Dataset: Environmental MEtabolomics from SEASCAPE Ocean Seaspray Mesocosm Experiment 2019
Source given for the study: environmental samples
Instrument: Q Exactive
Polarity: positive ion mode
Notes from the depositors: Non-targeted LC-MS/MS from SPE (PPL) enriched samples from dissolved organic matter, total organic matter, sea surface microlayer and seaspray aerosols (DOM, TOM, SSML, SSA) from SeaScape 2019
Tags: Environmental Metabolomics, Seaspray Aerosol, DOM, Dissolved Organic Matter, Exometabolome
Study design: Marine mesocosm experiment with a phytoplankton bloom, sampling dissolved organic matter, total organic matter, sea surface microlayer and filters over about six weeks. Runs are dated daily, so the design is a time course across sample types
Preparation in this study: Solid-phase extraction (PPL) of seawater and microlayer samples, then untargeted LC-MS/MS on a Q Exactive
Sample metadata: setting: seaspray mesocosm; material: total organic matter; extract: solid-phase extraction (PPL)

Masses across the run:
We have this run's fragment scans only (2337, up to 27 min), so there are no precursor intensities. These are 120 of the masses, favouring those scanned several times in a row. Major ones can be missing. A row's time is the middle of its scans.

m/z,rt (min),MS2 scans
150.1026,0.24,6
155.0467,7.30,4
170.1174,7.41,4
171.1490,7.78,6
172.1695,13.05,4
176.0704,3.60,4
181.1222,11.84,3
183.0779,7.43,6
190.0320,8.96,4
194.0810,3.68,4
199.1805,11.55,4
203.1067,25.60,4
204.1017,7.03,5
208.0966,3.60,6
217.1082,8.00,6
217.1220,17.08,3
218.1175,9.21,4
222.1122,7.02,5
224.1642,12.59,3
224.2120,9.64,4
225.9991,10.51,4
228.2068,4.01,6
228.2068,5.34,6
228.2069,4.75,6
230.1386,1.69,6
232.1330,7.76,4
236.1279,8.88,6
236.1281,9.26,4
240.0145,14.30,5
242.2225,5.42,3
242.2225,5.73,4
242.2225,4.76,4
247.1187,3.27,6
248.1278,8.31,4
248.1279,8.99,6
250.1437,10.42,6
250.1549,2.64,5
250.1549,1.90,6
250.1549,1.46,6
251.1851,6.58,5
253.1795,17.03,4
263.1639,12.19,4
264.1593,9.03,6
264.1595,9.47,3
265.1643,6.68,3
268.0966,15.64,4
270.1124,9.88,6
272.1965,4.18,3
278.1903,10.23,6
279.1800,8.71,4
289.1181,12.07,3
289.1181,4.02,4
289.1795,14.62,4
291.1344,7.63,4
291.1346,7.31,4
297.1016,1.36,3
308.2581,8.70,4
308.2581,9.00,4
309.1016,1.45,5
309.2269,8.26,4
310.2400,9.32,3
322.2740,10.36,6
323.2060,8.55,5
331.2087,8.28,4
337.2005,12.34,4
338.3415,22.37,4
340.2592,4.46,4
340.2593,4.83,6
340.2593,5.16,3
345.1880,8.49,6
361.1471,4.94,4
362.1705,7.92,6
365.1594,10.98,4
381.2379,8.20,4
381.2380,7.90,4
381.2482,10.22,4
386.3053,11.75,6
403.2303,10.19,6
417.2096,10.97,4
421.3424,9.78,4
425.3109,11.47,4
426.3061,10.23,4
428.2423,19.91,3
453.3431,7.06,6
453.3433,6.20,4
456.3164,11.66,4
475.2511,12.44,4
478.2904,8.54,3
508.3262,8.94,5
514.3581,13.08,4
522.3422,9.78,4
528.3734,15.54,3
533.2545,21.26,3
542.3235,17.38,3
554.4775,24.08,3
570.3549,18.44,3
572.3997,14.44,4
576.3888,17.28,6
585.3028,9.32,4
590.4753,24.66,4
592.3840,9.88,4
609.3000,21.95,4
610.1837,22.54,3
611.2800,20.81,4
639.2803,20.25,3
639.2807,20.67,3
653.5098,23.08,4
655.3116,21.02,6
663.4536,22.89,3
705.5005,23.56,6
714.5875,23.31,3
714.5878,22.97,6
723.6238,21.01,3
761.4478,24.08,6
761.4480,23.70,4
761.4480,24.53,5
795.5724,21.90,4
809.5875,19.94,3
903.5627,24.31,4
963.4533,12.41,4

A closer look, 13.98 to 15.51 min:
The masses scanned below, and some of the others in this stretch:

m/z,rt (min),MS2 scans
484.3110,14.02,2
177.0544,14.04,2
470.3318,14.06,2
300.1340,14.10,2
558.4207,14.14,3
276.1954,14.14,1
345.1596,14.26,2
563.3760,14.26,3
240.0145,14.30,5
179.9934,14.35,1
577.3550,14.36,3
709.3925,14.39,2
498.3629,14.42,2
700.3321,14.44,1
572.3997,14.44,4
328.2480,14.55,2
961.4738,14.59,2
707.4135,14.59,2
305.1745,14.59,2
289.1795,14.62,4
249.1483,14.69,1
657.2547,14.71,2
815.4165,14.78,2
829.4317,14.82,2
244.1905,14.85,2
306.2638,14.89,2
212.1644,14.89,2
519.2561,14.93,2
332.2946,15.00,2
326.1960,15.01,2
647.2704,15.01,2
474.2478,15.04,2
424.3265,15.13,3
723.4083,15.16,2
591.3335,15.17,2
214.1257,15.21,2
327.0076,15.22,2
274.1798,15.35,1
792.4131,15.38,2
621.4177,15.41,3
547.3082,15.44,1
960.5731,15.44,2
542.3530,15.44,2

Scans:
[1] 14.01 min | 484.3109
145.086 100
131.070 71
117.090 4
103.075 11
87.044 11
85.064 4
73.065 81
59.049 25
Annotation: Ion C22H46NO10+, likely [M+NH4]+ of C22H42O10; structure open.
Peak formulas, by exact mass:
- 145.086 C7H13O3+
- 131.070 C6H11O3+
- 117.090 C6H13O2+
- 103.075 C5H11O2+
- 87.044 C4H7O2+
- 85.064 C5H9O+
- 73.065 C4H9O+
- 59.049 C3H7O+

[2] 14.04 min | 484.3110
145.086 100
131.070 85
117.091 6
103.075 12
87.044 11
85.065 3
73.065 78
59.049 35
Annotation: Ion C22H46NO10+, likely [M+NH4]+ of C22H42O10; structure open.
Peak formulas, by exact mass:
- 145.086 C7H13O3+
- 131.070 C6H11O3+
- 117.091 C6H13O2+
- 103.075 C5H11O2+
- 87.044 C4H7O2+
- 73.065 C4H9O+
- 59.049 C3H7O+

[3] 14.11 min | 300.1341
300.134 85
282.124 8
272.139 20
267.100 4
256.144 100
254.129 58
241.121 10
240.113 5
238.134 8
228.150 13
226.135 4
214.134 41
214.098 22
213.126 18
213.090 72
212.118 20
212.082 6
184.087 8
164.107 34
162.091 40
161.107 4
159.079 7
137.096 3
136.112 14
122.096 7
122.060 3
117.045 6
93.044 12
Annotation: Ion C16H18N3O3+, likely [M+H]+ of C16H17N3O3; structure open.
Peak formulas, by exact mass:
- 300.134 C16H18N3O3+ precursor
- 282.124 C16H16N3O2+ loss of H2O
- 272.139 C15H18N3O2+ loss of CO
- 256.144 C15H18N3O+ loss of CO2
- 254.129 C15H16N3O+ loss of CH2O2
- 241.121 C14H15N3O+•
- 240.113 C14H14N3O+ loss of C2H4O2
- 238.134 C15H16N3+ loss of CH2O3
- 228.150 C14H18N3+ loss of C2O3
- 214.134 C13H16N3+ loss of C3H2O3
- 214.098 C12H12N3O+ loss of C4H6O2
- 213.126 C13H15N3+•
- 213.090 C12H11N3O+•
- 212.118 C13H14N3+ loss of C3H4O3
- 212.082 C12H10N3O+ loss of C4H8O2
- 184.087 C11H10N3+ loss of C5H8O3
- 164.107 C10H14NO+ loss of C6H4N2O2
- 162.091 C10H12NO+ loss of C6H6N2O2
- 136.112 C9H14N+ loss of C7H4N2O3
- 122.096 C8H12N+ loss of C8H6N2O3
- 117.045 C7H5N2+ loss of C9H13NO3
- 93.044 C5H5N2+

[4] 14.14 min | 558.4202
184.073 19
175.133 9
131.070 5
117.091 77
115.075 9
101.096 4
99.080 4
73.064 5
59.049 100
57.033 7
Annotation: PPG (9), CC(O)COC(C)COC(C)COC(C)COC(C)COC(C)COC(C)COC(C)COC(C)CO; C27H56O10, [M+NH4]+. No standard was run.
Chance of each structure for C27H56O10 [M+NH4]+:
- PPG (9), CC(O)COC(C)COC(C)COC(C)COC(C)COC(C)COC(C)COC(C)COC(C)CO: 96%
- none of these: 4%
Peak formulas, by exact mass:
- 175.133 C9H19O3+
- 131.070 C6H11O3+
- 117.091 C6H13O2+
- 115.075 C6H11O2+
- 101.096 C6H13O+
- 73.064 C4H9O+
- 59.049 C3H7O+
- 57.033 C3H5O+

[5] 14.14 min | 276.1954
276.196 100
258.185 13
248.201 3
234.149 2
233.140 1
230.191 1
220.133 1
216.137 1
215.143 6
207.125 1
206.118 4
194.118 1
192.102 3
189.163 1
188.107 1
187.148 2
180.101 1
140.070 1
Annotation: The ion is C17H26NO2+.
Peak formulas, by exact mass:
- 276.196 C17H26NO2+ precursor
- 258.185 C17H24NO+ loss of H2O
- 248.201 C16H26NO+ loss of CO
- 234.149 C14H20NO2+ loss of C3H6
- 230.191 C16H24N+ loss of CH2O2
- 220.133 C13H18NO2+ loss of C4H8
- 216.137 C14H18NO+ loss of C3H8O
- 215.143 C15H19O+ loss of C2H7NO
- 206.118 C12H16NO2+ loss of C5H10
- 194.118 C11H16NO2+ loss of C6H10
- 192.102 C11H14NO2+ loss of C6H12
- 189.163 C14H21+ loss of C3H5NO2
- 188.107 C12H14NO+ loss of C5H12O
- 187.148 C14H19+ loss of C3H7NO2
- 180.101 C10H14NO2+ loss of C7H12
- 140.070 C7H10NO2+ loss of C10H16

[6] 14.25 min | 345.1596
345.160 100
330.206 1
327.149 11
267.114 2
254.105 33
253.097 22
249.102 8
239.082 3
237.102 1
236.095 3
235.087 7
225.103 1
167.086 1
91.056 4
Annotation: Ion C22H21N2O2+, likely [M+H]+ of C22H20N2O2; structure open.
Peak formulas, by exact mass:
- 345.160 C22H21N2O2+ precursor
- 327.149 C22H19N2O+ loss of H2O
- 254.105 C15H14N2O2+•
- 253.097 C15H13N2O2+ loss of C7H8
- 249.102 C16H13N2O+ loss of C6H8O
- 239.082 C14H11N2O2+ loss of C8H10
- 235.087 C15H11N2O+ loss of C7H10O

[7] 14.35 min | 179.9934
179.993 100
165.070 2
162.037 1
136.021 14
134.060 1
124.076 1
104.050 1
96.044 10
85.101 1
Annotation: Best ion formula, uncertain: C8H6NS2+. Possibly formed in the source.
Peak formulas, by exact mass:
- 179.993 C8H6NS2+ precursor
- 136.021 C7H6NS+ loss of CS
- 104.050 C7H6N+ loss of CS2

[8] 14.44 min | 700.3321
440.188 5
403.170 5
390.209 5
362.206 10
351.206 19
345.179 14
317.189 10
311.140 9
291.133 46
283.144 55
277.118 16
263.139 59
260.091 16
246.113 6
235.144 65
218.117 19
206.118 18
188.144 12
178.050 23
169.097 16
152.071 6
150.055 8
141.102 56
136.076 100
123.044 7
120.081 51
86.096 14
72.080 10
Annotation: Ion C38H46N5O8+, likely [M+H]+ of C38H45N5O8; structure open.
Peak formulas, by exact mass:
- 403.170 C29H23O2+
- 351.206 C22H27N2O2+
- 317.189 C23H25O+
- 291.133 C15H19N2O4+
- 283.144 C17H19N2O2+
- 277.118 C14H17N2O4+
- 263.139 C14H19N2O3+
- 260.091 C14H14NO4+
- 235.144 C13H19N2O2+
- 218.117 C13H16NO2+
- 206.118 C12H16NO2+
- 188.144 C13H18N+
- 178.050 C9H8NO3+
- 169.097 C8H13N2O2+
- 152.071 C8H10NO2+
- 150.055 C8H8NO2+
- 141.102 C7H13N2O+
- 136.076 C8H10NO+
- 123.044 C7H7O2+
- 120.081 C8H10N+
- 86.096 C5H12N+
- 72.080 C4H10N+

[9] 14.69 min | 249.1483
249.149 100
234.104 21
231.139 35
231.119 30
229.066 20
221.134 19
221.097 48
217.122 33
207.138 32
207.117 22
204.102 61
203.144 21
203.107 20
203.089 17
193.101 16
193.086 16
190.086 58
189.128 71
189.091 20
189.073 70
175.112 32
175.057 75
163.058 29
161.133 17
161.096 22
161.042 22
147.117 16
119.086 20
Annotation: Ion C15H21O3+, likely [M+H]+ of C15H20O3; structure open.

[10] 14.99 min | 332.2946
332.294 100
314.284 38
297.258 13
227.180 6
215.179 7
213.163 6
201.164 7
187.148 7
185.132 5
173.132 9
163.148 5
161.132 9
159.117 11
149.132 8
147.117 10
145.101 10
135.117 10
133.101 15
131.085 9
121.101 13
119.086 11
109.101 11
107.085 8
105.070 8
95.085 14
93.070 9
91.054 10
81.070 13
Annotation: The ion is C22H38NO+.
Peak formulas, by exact mass:
- 332.294 C22H38NO+ precursor
- 314.284 C22H36N+ loss of H2O
- 297.258 C22H33+ loss of H2O + NH3
- 215.179 C16H23+ loss of C6H15NO
- 201.164 C15H21+ loss of C7H17NO
- 187.148 C14H19+ loss of C8H19NO
- 173.132 C13H17+ loss of C9H21NO
- 163.148 C12H19+ loss of C10H19NO
- 161.132 C12H17+ loss of C10H21NO
- 159.117 C12H15+ loss of C10H23NO
- 149.132 C11H17+ loss of C11H21NO
- 147.117 C11H15+ loss of C11H23NO
- 145.101 C11H13+ loss of C11H25NO
- 135.117 C10H15+ loss of C12H23NO
- 133.101 C10H13+ loss of C12H25NO
- 131.085 C10H11+
- 121.101 C9H13+
- 119.086 C9H11+
- 109.101 C8H13+
- 107.085 C8H11+
- 105.070 C8H9+
- 95.085 C7H11+
- 93.070 C7H9+
- 91.054 C7H7+
- 81.070 C6H9+

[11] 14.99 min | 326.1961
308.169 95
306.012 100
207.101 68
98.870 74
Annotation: Best ion formula, uncertain: C17H28NO5+. A better scan would help confirm this.

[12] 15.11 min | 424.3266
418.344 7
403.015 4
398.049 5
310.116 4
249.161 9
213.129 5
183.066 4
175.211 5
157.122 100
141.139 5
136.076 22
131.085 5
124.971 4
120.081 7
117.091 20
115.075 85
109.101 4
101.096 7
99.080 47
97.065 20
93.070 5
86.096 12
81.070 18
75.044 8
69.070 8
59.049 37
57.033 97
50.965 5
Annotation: The ion is C21H46NO7+. Class: Organooxygen compounds.
Peak formulas, by exact mass:
- 183.066 C9H11O4+
- 157.122 C9H17O2+
- 131.085 C10H11+
- 117.091 C6H13O2+
- 115.075 C6H11O2+
- 109.101 C8H13+
- 101.096 C6H13O+
- 99.080 C6H11O+
- 97.065 C6H9O+
- 93.070 C7H9+
- 81.070 C6H9+
- 75.044 C3H7O2+
- 69.070 C5H9+
- 59.049 C3H7O+
- 57.033 C3H5O+

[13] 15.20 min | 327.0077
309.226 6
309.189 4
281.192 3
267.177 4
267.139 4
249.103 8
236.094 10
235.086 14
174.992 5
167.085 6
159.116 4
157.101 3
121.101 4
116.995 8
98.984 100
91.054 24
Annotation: Ion C9H19Cl3O4P+, likely [M+H]+ of C9H18Cl3O4P; structure open.
Peak formulas, by exact mass:
- 91.054 C7H7+

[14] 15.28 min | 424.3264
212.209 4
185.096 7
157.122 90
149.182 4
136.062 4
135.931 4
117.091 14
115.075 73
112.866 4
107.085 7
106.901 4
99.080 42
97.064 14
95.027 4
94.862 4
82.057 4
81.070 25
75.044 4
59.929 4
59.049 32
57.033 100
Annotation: Tentatively C=CCOCC(C)OCC(C)OCC(C)OCC(C)OCC(C)OCC(C)O (C21H42O7, [M+NH4]+).
Chance of each structure for C21H42O7 [M+NH4]+:
- C=CCOCC(C)OCC(C)OCC(C)OCC(C)OCC(C)OCC(C)O: 62%
- C=CCOC(C)COC(C)COC(C)COC(C)COC(C)COC(C)CO (in silico): 3%
- none of these: 35%
Peak formulas, by exact mass:
- 185.096 C13H13O+
- 157.122 C9H17O2+
- 117.091 C6H13O2+
- 115.075 C6H11O2+
- 107.085 C8H11+
- 99.080 C6H11O+
- 97.064 C6H9O+
- 81.070 C6H9+
- 75.044 C3H7O2+
- 59.049 C3H7O+
- 57.033 C3H5O+

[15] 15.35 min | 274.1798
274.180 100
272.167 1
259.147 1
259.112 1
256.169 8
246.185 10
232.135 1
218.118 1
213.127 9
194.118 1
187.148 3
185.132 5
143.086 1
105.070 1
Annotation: The ion is C17H24NO2+.
Chance of each structure for C17H23NO2 [M+H]+:
- C=C1CCCC2(C)C=C3C(=C(C)C(=O)N3CCO)CC12: 13%
- none of these: 87%
Peak formulas, by exact mass:
- 274.180 C17H24NO2+ precursor
- 256.169 C17H22NO+ loss of H2O
- 246.185 C16H24NO+ loss of CO
- 218.118 C13H16NO2+ loss of C4H8
- 213.127 C15H17O+ loss of C2H7NO
- 187.148 C14H19+ loss of C3H5NO2
- 185.132 C14H17+ loss of C3H7NO2
- 143.086 C11H11+ loss of C6H13NO2
- 105.070 C8H9+ loss of C9H15NO2

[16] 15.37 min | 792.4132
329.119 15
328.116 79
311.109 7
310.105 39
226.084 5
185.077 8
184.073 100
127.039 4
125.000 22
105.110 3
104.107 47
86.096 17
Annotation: Fragments with one fitting formula: 104.107 C5H14NO+, 86.096 C5H12N+.

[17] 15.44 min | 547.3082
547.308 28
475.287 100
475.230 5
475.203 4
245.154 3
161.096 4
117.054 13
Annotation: Ion C25H48NaO11+, likely [M+Na]+ of C25H48O11; structure open. Another ion of the same compound would help confirm this.
Peak formulas, by exact mass:
- 547.308 C25H48NaO11+ precursor
- 475.287 C22H44NaO9+ loss of C3H4O2
- 117.054 C5H9O3+

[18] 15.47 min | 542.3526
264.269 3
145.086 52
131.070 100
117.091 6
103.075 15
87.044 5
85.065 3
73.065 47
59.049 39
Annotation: Elutes with scan 17, and together they fit one molecule, C25H48O11, as [M+Na]+ there and [M+NH4]+ here. So this ion is probably C25H52NO11+.
Peak formulas, by exact mass:
- 145.086 C7H13O3+
- 131.070 C6H11O3+
- 117.091 C6H13O2+
- 103.075 C5H11O2+
- 87.044 C4H7O2+
- 73.065 C4H9O+
- 59.049 C3H7O+

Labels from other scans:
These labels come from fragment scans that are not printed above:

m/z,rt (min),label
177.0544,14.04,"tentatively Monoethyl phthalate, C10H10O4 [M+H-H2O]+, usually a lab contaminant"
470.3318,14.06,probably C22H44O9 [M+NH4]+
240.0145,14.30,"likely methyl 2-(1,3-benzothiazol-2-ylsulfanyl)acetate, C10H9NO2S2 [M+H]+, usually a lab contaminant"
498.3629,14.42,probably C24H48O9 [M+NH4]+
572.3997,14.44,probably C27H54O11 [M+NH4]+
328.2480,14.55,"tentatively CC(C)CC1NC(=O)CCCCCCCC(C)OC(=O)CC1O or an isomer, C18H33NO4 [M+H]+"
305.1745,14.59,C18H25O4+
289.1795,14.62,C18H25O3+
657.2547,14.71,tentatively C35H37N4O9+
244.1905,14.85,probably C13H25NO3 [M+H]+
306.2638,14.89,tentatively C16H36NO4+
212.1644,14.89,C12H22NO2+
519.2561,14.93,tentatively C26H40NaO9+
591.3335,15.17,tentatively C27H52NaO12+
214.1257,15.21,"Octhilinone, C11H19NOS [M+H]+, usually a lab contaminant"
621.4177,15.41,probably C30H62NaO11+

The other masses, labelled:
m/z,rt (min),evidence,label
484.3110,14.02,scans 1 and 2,probably C22H42O10 [M+NH4]+
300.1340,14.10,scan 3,probably C16H17N3O3 [M+H]+
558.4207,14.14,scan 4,"PPG (9), C27H56O10 [M+NH4]+, usually a lab contaminant"
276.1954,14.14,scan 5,C17H26NO2+
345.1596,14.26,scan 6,probably C22H20N2O2 [M+H]+
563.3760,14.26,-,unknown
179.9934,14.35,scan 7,tentatively C8H6NS2+
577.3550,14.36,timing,probably [M+Na]+ of the molecule that gives 572.3997 (C27H54O11)
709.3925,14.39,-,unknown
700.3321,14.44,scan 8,probably C38H45N5O8 [M+H]+
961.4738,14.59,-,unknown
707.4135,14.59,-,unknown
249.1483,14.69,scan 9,probably C15H20O3 [M+H]+
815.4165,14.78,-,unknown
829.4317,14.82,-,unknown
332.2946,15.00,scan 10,C22H38NO+
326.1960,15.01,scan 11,tentatively C17H28NO5+
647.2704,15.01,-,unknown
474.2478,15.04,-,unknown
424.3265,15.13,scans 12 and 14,"tentatively C=CCOCC(C)OCC(C)OCC(C)OCC(C)OCC(C)OCC(C)O, C21H42O7 [M+NH4]+, usually a lab contaminant"
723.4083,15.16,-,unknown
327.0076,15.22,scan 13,probably C9H18Cl3O4P [M+H]+
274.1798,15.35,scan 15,C17H24NO2+
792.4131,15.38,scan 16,unknown
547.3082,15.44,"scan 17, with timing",probably [M+Na]+ of the molecule that gives 542.3530 (C25H48O11)
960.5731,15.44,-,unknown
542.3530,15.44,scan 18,probably C25H48O11 [M+NH4]+

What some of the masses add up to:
- At 14.44 min, 2 masses probably come from one molecule, C27H54O11: 572.3997 [M+NH4]+ and 577.3550 [M+Na]+.
- At 15.44 min, 2 masses probably come from one molecule, C25H48O11: 542.3530 [M+NH4]+ and 547.3082 [M+Na]+.